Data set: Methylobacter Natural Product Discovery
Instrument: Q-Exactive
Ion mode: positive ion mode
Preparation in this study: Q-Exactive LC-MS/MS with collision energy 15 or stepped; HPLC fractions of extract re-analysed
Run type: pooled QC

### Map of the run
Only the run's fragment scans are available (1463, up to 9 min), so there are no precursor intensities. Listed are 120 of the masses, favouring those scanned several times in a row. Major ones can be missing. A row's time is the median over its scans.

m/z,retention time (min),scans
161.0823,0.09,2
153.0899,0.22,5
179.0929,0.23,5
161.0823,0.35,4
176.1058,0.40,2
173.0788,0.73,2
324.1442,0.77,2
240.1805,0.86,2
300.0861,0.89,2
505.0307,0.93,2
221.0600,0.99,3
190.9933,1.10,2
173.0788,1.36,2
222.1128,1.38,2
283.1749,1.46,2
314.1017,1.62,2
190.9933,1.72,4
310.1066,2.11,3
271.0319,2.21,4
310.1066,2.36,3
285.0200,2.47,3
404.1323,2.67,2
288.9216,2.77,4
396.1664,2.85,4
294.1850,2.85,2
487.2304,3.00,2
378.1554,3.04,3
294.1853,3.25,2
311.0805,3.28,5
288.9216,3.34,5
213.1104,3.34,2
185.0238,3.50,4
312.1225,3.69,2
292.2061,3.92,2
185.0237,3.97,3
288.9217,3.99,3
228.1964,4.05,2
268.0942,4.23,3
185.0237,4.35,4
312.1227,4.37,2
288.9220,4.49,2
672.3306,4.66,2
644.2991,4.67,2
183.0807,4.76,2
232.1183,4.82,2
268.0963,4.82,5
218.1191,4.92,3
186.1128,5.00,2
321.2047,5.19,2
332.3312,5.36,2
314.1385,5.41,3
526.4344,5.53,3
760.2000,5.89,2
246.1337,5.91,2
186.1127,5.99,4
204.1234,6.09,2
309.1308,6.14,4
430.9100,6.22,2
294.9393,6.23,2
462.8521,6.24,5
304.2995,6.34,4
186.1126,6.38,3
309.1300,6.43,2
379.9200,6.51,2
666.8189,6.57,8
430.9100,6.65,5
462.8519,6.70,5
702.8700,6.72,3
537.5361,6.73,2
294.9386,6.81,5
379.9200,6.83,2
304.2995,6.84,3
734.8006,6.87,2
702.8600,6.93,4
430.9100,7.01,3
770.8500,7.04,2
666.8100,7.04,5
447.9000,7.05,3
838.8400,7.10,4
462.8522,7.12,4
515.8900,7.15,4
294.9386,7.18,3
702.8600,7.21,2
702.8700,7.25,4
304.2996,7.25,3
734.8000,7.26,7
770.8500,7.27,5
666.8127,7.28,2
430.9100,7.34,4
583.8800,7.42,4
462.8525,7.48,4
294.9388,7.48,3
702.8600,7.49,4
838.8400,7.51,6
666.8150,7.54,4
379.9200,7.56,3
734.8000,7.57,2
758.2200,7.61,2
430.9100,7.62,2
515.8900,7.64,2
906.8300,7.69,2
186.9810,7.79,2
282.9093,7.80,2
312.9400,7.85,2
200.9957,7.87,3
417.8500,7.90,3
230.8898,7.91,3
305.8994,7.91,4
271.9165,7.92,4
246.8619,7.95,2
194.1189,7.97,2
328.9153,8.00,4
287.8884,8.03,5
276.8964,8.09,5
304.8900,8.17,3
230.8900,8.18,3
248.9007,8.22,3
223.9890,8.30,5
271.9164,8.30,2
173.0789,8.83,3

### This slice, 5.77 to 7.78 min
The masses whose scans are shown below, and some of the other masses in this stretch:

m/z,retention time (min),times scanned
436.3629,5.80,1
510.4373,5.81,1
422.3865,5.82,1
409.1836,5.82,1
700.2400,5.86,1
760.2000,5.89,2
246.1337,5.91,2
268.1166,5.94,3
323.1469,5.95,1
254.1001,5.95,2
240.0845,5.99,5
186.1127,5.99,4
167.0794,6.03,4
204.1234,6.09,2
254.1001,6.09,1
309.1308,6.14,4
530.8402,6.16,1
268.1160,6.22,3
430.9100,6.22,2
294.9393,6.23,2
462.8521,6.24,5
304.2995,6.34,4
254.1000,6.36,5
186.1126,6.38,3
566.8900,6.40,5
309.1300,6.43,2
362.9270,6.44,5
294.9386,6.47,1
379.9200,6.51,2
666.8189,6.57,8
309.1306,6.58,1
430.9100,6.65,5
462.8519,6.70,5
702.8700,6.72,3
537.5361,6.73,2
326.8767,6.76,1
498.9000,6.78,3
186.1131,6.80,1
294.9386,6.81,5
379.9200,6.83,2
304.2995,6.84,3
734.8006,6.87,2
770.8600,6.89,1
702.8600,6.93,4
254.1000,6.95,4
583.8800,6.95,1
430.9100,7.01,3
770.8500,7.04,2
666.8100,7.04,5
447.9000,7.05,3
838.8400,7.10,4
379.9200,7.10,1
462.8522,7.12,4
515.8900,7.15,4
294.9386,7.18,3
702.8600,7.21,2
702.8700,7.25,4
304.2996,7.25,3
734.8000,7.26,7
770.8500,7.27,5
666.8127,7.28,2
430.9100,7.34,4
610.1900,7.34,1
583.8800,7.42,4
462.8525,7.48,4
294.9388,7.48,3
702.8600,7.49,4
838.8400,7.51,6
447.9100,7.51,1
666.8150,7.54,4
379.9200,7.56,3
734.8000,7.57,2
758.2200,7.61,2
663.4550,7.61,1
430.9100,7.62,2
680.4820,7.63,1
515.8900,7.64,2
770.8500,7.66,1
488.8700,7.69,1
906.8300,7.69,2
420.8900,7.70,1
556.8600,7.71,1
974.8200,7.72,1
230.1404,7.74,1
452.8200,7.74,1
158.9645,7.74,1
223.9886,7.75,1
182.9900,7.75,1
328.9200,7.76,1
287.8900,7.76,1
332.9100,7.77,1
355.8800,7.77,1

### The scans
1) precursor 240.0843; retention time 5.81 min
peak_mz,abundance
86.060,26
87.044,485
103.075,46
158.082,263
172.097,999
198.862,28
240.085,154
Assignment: Candidate ion formulas, none certain: C9H15NNaO5+ 0.11.

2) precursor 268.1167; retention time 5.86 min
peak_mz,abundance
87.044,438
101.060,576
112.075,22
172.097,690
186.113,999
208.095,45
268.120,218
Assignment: Likely formula C11H19NO5 ([M+Na]+, ion C11H19NNaO5+). Confidence 0.82. Likely class: Carboxylic acids and derivatives. Another ion of the same compound would help confirm this.
Peak assignments:
- 87.044 = C4H7O2+
- 101.060 = C5H9O2+
- 172.097 = C8H14NO3+ (C3H5NaO2 lost)
- 186.113 = C9H16NO3+ (C2H3NaO2 lost)
- 208.095 = C9H15NNaO3+ (C2H4O2 lost)

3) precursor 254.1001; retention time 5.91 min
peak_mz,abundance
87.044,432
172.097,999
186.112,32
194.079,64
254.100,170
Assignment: Tentatively 2-[acetyl(2-acetyloxyethyl)amino]ethyl acetate, CC(=O)OCCN(CCOC(C)=O)C(C)=O (C10H17NO5, [M+Na]+). Confidence 0.65. Likely class: Carboxylic acids and derivatives.
Peak assignments:
- 87.044 = C4H7O2+
- 172.097 = C8H14NO3+ (C2H3NaO2 lost)
- 194.079 = C8H13NNaO3+ (C2H4O2 lost)
- 254.100 = precursor
Chance of each structure for C10H17NO5 [M+Na]+:
- 2-[acetyl(2-acetyloxyethyl)amino]ethyl acetate, CC(=O)OCCN(CCOC(C)=O)C(C)=O: 0.65
- none of these: 0.35

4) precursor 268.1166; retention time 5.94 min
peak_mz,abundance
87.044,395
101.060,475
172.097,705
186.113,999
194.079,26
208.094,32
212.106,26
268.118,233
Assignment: Likely formula C11H19NO5 ([M+Na]+, ion C11H19NNaO5+). Confidence 0.80. Likely class: Carboxylic acids and derivatives. Another ion of the same compound would help confirm this.
Peak assignments:
- 87.044 = C4H7O2+
- 101.060 = C5H9O2+
- 172.097 = C8H14NO3+ (C3H5NaO2 lost)
- 186.113 = C9H16NO3+ (C2H3NaO2 lost)
- 268.118 = precursor

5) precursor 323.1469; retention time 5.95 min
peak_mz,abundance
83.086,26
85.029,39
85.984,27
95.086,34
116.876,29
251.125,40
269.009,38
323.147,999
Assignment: Best ion formula, uncertain: C15H24NaO6+. Confidence 0.51.
Peak assignments:
- 83.086 = C6H11+
- 85.029 = C4H5O2+
- 95.086 = C7H11+
- 251.125 = C12H20NaO4+ (C3H4O2 lost)
- 323.147 = precursor

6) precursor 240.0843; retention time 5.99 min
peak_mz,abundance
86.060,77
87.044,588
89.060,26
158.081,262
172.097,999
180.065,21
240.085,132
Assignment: Candidate ion formulas, none certain: C9H15NNaO5+ 0.13.

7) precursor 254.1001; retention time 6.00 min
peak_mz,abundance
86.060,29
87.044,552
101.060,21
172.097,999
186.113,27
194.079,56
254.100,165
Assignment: Tentatively 2-[acetyl(2-acetyloxyethyl)amino]ethyl acetate, CC(=O)OCCN(CCOC(C)=O)C(C)=O (C10H17NO5, [M+Na]+). Confidence 0.65.
Peak assignments:
- 87.044 = C4H7O2+
- 172.097 = C8H14NO3+ (C2H3NaO2 lost)
- 194.079 = C8H13NNaO3+ (C2H4O2 lost)
- 254.100 = precursor
Chance of each structure for C10H17NO5 [M+Na]+:
- 2-[acetyl(2-acetyloxyethyl)amino]ethyl acetate, CC(=O)OCCN(CCOC(C)=O)C(C)=O: 0.65
- none of these: 0.35

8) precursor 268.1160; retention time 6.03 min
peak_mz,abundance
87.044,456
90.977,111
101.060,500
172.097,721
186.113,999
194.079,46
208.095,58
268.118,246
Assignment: Likely formula C11H19NO5 ([M+Na]+, ion C11H19NNaO5+). Another ion of the same compound would help confirm this. Confidence 0.79.
Peak assignments:
- 87.044 = C4H7O2+
- 101.060 = C5H9O2+
- 172.097 = C8H14NO3+ (C3H5NaO2 lost)
- 186.113 = C9H16NO3+ (C2H3NaO2 lost)
- 194.079 = C8H13NNaO3+ (C3H6O2 lost)
- 208.095 = C9H15NNaO3+ (C2H4O2 lost)
- 268.118 = precursor

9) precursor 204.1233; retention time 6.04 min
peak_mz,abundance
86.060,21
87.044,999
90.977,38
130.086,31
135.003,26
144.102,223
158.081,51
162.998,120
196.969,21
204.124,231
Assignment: Best ion formula, uncertain: C9H18NO4+. Confidence 0.74.
Peak assignments:
- 87.044 = C4H7O2+
- 144.102 = C7H14NO2+ (C2H4O2 lost)
- 158.081 = C7H12NO3+ (C2H6O lost)
- 204.124 = precursor

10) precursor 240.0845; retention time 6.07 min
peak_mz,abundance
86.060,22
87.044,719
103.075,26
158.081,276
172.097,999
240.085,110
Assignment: Candidate ion formulas, none certain: C9H15NNaO5+ 0.10.

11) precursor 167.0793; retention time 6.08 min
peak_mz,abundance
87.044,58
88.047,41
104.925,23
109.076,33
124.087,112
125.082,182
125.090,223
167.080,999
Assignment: Not annotated.

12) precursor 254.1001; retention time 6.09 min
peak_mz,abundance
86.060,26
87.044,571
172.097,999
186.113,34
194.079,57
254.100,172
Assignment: Tentatively 2-[acetyl(2-acetyloxyethyl)amino]ethyl acetate, CC(=O)OCCN(CCOC(C)=O)C(C)=O (C10H17NO5, [M+Na]+). Confidence 0.65. Likely class: Carboxylic acids and derivatives.
Peak assignments:
- 87.044 = C4H7O2+
- 172.097 = C8H14NO3+ (C2H3NaO2 lost)
- 194.079 = C8H13NNaO3+ (C2H4O2 lost)
- 254.100 = precursor
Chance of each structure for C10H17NO5 [M+Na]+:
- 2-[acetyl(2-acetyloxyethyl)amino]ethyl acetate, CC(=O)OCCN(CCOC(C)=O)C(C)=O: 0.65
- none of these: 0.35

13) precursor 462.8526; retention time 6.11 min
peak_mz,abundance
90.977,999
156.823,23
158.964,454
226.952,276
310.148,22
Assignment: Probably not a sample metabolite as such: salt cluster ion, C4H8O10Cl2Na6K+. Confidence 0.87.

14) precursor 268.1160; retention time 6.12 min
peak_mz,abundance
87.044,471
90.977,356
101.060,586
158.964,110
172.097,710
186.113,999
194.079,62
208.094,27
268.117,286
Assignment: Likely formula C11H19NO5 ([M+Na]+, ion C11H19NNaO5+). Another ion of the same compound would help confirm this. Confidence 0.71.
Peak assignments:
- 87.044 = C4H7O2+
- 101.060 = C5H9O2+
- 172.097 = C8H14NO3+ (C3H5NaO2 lost)
- 186.113 = C9H16NO3+ (C2H3NaO2 lost)
- 194.079 = C8H13NNaO3+ (C3H6O2 lost)
- 268.117 = precursor

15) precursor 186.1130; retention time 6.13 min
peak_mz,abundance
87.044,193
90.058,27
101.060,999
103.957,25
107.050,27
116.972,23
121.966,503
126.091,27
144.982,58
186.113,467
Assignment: Composition C9H16NO3+; not identified further. This scan alone may not settle the call. Confidence 0.93.
Peak assignments:
- 87.044 = C4H7O2+ (C5H9NO lost)
- 101.060 = C5H9O2+ (C4H7NO lost)
- 186.113 = precursor

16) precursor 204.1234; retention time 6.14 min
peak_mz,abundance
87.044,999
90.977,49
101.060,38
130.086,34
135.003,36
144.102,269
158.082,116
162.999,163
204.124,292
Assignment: Best ion formula, uncertain: C9H18NO4+. Confidence 0.74.
Peak assignments:
- 87.044 = C4H7O2+
- 144.102 = C7H14NO2+ (C2H4O2 lost)
- 158.082 = C7H12NO3+ (C2H6O lost)
- 204.124 = precursor

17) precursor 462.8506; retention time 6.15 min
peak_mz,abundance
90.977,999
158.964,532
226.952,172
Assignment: Probably not a sample metabolite as such: salt cluster ion, C4H8O10Cl2Na6K+. Confidence 0.87.

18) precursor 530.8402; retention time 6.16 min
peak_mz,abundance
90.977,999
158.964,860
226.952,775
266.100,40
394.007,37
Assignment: Probably not a sample metabolite as such: salt cluster ion, C5H9O12Cl2Na7K+. Confidence 0.85.

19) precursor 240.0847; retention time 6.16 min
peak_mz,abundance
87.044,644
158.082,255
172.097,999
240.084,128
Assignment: Candidate ion formulas, none certain: C9H15NNaO5+ 0.12.

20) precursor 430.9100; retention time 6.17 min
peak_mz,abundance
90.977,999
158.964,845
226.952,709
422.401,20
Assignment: Likely salt cluster ion. Confidence 0.80.

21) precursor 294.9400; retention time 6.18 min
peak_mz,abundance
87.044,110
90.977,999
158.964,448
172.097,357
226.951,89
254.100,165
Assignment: Likely salt cluster ion. Confidence 0.80.

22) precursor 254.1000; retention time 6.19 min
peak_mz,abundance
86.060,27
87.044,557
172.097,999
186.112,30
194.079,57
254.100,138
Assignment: Tentatively 2-[acetyl(2-acetyloxyethyl)amino]ethyl acetate, CC(=O)OCCN(CCOC(C)=O)C(C)=O (C10H17NO5, [M+Na]+). Confidence 0.65.
Peak assignments:
- 87.044 = C4H7O2+
- 172.097 = C8H14NO3+ (C2H3NaO2 lost)
- 194.079 = C8H13NNaO3+ (C2H4O2 lost)
- 254.100 = precursor
Chance of each structure for C10H17NO5 [M+Na]+:
- 2-[acetyl(2-acetyloxyethyl)amino]ethyl acetate, CC(=O)OCCN(CCOC(C)=O)C(C)=O: 0.65
- none of these: 0.35

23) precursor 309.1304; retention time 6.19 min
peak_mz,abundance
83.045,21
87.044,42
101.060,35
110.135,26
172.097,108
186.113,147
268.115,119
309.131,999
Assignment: Candidate ion formulas, none certain: C12H25N2O3S2+ 0.09.

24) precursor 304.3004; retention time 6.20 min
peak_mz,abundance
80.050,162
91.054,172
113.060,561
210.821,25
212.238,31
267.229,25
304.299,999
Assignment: Composition C21H38N+; not identified further.

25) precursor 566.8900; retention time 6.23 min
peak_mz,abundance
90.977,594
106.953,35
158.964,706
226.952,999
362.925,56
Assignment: Likely salt cluster ion. Confidence 0.80.

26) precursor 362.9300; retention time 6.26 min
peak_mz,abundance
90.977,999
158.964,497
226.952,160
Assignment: Likely salt cluster ion. Confidence 0.97.

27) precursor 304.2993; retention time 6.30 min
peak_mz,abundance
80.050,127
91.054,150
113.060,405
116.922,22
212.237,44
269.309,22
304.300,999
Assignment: Composition C21H38N+; not identified further.

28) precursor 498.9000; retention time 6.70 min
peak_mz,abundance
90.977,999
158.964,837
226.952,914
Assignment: Likely salt cluster ion. Confidence 0.96.

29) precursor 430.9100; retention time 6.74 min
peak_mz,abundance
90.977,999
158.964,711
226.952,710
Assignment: Likely salt cluster ion. Confidence 0.80.

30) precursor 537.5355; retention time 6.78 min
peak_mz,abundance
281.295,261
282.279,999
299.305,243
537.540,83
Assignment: Likely N-[2-(hexadecanoylamino)ethyl]hexadecanamide, CCCCCCCCCCCCCCCC(=O)NCCNC(=O)CCCCCCCCCCCCCCC or a close isomer (C34H68N2O2, [M+H]+). Confidence 0.73.
Peak assignments:
- 281.295 = C18H37N2+
- 282.279 = C18H36NO+
- 299.305 = C18H39N2O+
- 537.540 = precursor

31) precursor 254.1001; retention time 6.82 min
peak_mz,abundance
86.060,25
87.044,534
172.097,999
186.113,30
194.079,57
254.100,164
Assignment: Tentatively 2-[acetyl(2-acetyloxyethyl)amino]ethyl acetate, CC(=O)OCCN(CCOC(C)=O)C(C)=O (C10H17NO5, [M+Na]+). Confidence 0.65. Likely class: Carboxylic acids and derivatives.
Peak assignments:
- 87.044 = C4H7O2+
- 172.097 = C8H14NO3+ (C2H3NaO2 lost)
- 194.079 = C8H13NNaO3+ (C2H4O2 lost)
- 254.100 = precursor
Chance of each structure for C10H17NO5 [M+Na]+:
- 2-[acetyl(2-acetyloxyethyl)amino]ethyl acetate, CC(=O)OCCN(CCOC(C)=O)C(C)=O: 0.65
- none of these: 0.35

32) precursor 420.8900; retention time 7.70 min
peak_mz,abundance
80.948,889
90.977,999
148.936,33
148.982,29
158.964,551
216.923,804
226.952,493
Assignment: Likely inorganic or metal-containing ion. Confidence 0.80.

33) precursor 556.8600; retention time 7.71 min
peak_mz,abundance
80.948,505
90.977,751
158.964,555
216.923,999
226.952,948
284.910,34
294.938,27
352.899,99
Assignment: Likely inorganic or metal-containing ion. Confidence 0.80.

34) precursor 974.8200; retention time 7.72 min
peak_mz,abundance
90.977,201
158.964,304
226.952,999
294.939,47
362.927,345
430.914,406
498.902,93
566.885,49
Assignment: Likely salt cluster ion. Confidence 0.88.

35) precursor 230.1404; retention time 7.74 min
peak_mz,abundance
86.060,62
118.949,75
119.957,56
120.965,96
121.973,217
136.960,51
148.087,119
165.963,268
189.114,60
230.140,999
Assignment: Best ion formula, uncertain: C12H16N5+. The call may need more than this one scan.

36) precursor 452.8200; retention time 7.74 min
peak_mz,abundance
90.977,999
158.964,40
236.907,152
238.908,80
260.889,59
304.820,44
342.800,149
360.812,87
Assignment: Likely inorganic or metal-containing ion. Confidence 0.80.

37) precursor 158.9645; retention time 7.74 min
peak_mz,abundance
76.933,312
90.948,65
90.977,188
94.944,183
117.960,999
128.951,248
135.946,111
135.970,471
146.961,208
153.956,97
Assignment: Likely salt cluster ion. Confidence 0.80.

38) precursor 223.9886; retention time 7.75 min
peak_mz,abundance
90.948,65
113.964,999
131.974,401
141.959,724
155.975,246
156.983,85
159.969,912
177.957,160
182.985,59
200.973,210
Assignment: Likely inorganic or metal-containing ion. Confidence 0.80.

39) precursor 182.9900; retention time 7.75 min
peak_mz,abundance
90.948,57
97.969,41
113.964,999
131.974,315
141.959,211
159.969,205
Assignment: Likely inorganic or metal-containing ion. Confidence 0.80.

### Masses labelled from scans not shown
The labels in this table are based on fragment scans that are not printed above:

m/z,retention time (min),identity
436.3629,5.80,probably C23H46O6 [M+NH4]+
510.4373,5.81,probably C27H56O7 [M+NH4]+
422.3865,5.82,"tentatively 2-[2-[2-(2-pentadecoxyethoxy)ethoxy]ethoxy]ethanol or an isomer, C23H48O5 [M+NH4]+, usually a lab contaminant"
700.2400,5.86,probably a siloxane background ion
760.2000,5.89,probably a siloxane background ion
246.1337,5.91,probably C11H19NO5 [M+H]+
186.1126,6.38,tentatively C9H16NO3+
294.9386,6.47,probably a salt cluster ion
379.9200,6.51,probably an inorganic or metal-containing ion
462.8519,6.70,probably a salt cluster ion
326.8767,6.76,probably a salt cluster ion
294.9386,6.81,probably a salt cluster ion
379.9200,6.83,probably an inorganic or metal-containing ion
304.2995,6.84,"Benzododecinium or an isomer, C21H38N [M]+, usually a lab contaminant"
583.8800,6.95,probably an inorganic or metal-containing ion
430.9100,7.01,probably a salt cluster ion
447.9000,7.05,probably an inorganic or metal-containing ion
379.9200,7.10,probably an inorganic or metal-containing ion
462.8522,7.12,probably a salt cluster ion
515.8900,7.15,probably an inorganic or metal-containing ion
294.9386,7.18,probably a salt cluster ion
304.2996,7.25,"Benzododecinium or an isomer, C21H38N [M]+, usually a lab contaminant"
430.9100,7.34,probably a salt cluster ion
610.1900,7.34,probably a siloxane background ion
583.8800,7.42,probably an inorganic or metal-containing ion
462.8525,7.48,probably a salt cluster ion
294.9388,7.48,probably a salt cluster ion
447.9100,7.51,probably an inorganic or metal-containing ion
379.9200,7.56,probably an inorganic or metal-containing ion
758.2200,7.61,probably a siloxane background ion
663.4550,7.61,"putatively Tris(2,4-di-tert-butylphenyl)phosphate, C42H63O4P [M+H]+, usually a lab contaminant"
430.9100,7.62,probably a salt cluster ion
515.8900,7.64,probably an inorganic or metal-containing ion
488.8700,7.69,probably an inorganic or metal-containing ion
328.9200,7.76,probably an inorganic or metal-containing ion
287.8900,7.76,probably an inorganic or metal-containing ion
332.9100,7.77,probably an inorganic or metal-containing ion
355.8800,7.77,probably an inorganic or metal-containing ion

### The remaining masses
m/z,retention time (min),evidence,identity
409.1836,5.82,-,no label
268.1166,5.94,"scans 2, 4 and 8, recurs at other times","probably C11H19NO5 [M+Na]+ (perhaps background, or a peak's tail)"
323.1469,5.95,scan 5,tentatively C15H24NaO6+
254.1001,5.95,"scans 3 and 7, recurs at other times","tentatively 2-[acetyl(2-acetyloxyethyl)amino]ethyl acetate, C10H17NO5 [M+Na]+, usually a lab contaminant (perhaps background, or a peak's tail)"
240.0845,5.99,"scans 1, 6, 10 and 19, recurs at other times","no label (perhaps background, or a peak's tail)"
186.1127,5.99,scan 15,probably C9H16NO3+
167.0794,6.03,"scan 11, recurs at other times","no label (perhaps background, or a peak's tail)"
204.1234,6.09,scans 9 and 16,tentatively C9H18NO4+
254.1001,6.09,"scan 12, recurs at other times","tentatively 2-[acetyl(2-acetyloxyethyl)amino]ethyl acetate, C10H17NO5 [M+Na]+, usually a lab contaminant (perhaps background, or a peak's tail)"
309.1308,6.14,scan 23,no label
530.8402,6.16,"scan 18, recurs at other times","probably a salt cluster ion (perhaps background, or a peak's tail)"
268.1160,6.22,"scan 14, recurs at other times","probably C11H19NO5 [M+Na]+ (perhaps background, or a peak's tail)"
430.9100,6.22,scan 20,probably a salt cluster ion
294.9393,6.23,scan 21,probably a salt cluster ion
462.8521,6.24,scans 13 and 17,probably a salt cluster ion
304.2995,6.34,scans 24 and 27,probably C21H38N+
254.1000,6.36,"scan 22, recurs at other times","tentatively 2-[acetyl(2-acetyloxyethyl)amino]ethyl acetate, C10H17NO5 [M+Na]+, usually a lab contaminant (perhaps background, or a peak's tail)"
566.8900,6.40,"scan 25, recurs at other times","probably a salt cluster ion (perhaps background, or a peak's tail)"
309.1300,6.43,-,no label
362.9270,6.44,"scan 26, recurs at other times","probably a salt cluster ion (perhaps background, or a peak's tail)"
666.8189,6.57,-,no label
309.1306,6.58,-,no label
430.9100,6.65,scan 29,probably a salt cluster ion
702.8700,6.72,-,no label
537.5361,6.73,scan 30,"likely N-[2-(hexadecanoylamino)ethyl]hexadecanamide or an isomer, C34H68N2O2 [M+H]+, usually a lab contaminant"
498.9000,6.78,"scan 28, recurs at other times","probably a salt cluster ion (perhaps background, or a peak's tail)"
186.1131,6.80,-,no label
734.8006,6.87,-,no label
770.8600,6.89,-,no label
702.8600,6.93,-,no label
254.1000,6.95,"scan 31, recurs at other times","tentatively 2-[acetyl(2-acetyloxyethyl)amino]ethyl acetate, C10H17NO5 [M+Na]+, usually a lab contaminant (perhaps background, or a peak's tail)"
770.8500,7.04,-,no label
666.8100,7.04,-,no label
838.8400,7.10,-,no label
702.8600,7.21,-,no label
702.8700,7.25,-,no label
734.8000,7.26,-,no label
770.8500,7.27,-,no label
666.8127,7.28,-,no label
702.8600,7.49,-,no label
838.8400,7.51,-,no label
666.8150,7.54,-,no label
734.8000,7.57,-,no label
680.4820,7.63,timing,"probably [M+NH4]+ of the molecule that gives 663.4550 (putatively Tris(2,4-di-tert-butylphenyl)phosphate), usually a lab contaminant"
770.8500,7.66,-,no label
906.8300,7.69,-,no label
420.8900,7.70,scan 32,probably an inorganic or metal-containing ion
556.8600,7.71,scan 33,probably an inorganic or metal-containing ion
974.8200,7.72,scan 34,probably a salt cluster ion
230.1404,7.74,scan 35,tentatively C12H16N5+
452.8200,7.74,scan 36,probably an inorganic or metal-containing ion
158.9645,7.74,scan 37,probably a salt cluster ion
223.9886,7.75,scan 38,probably an inorganic or metal-containing ion
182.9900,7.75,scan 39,probably an inorganic or metal-containing ion

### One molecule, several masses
- At 7.61 min, 2 masses probably come from one molecule, putatively Tris(2,4-di-tert-butylphenyl)phosphate (C42H63O4P), usually a lab contaminant: 663.4550 [M+H]+ and 680.4820 [M+NH4]+.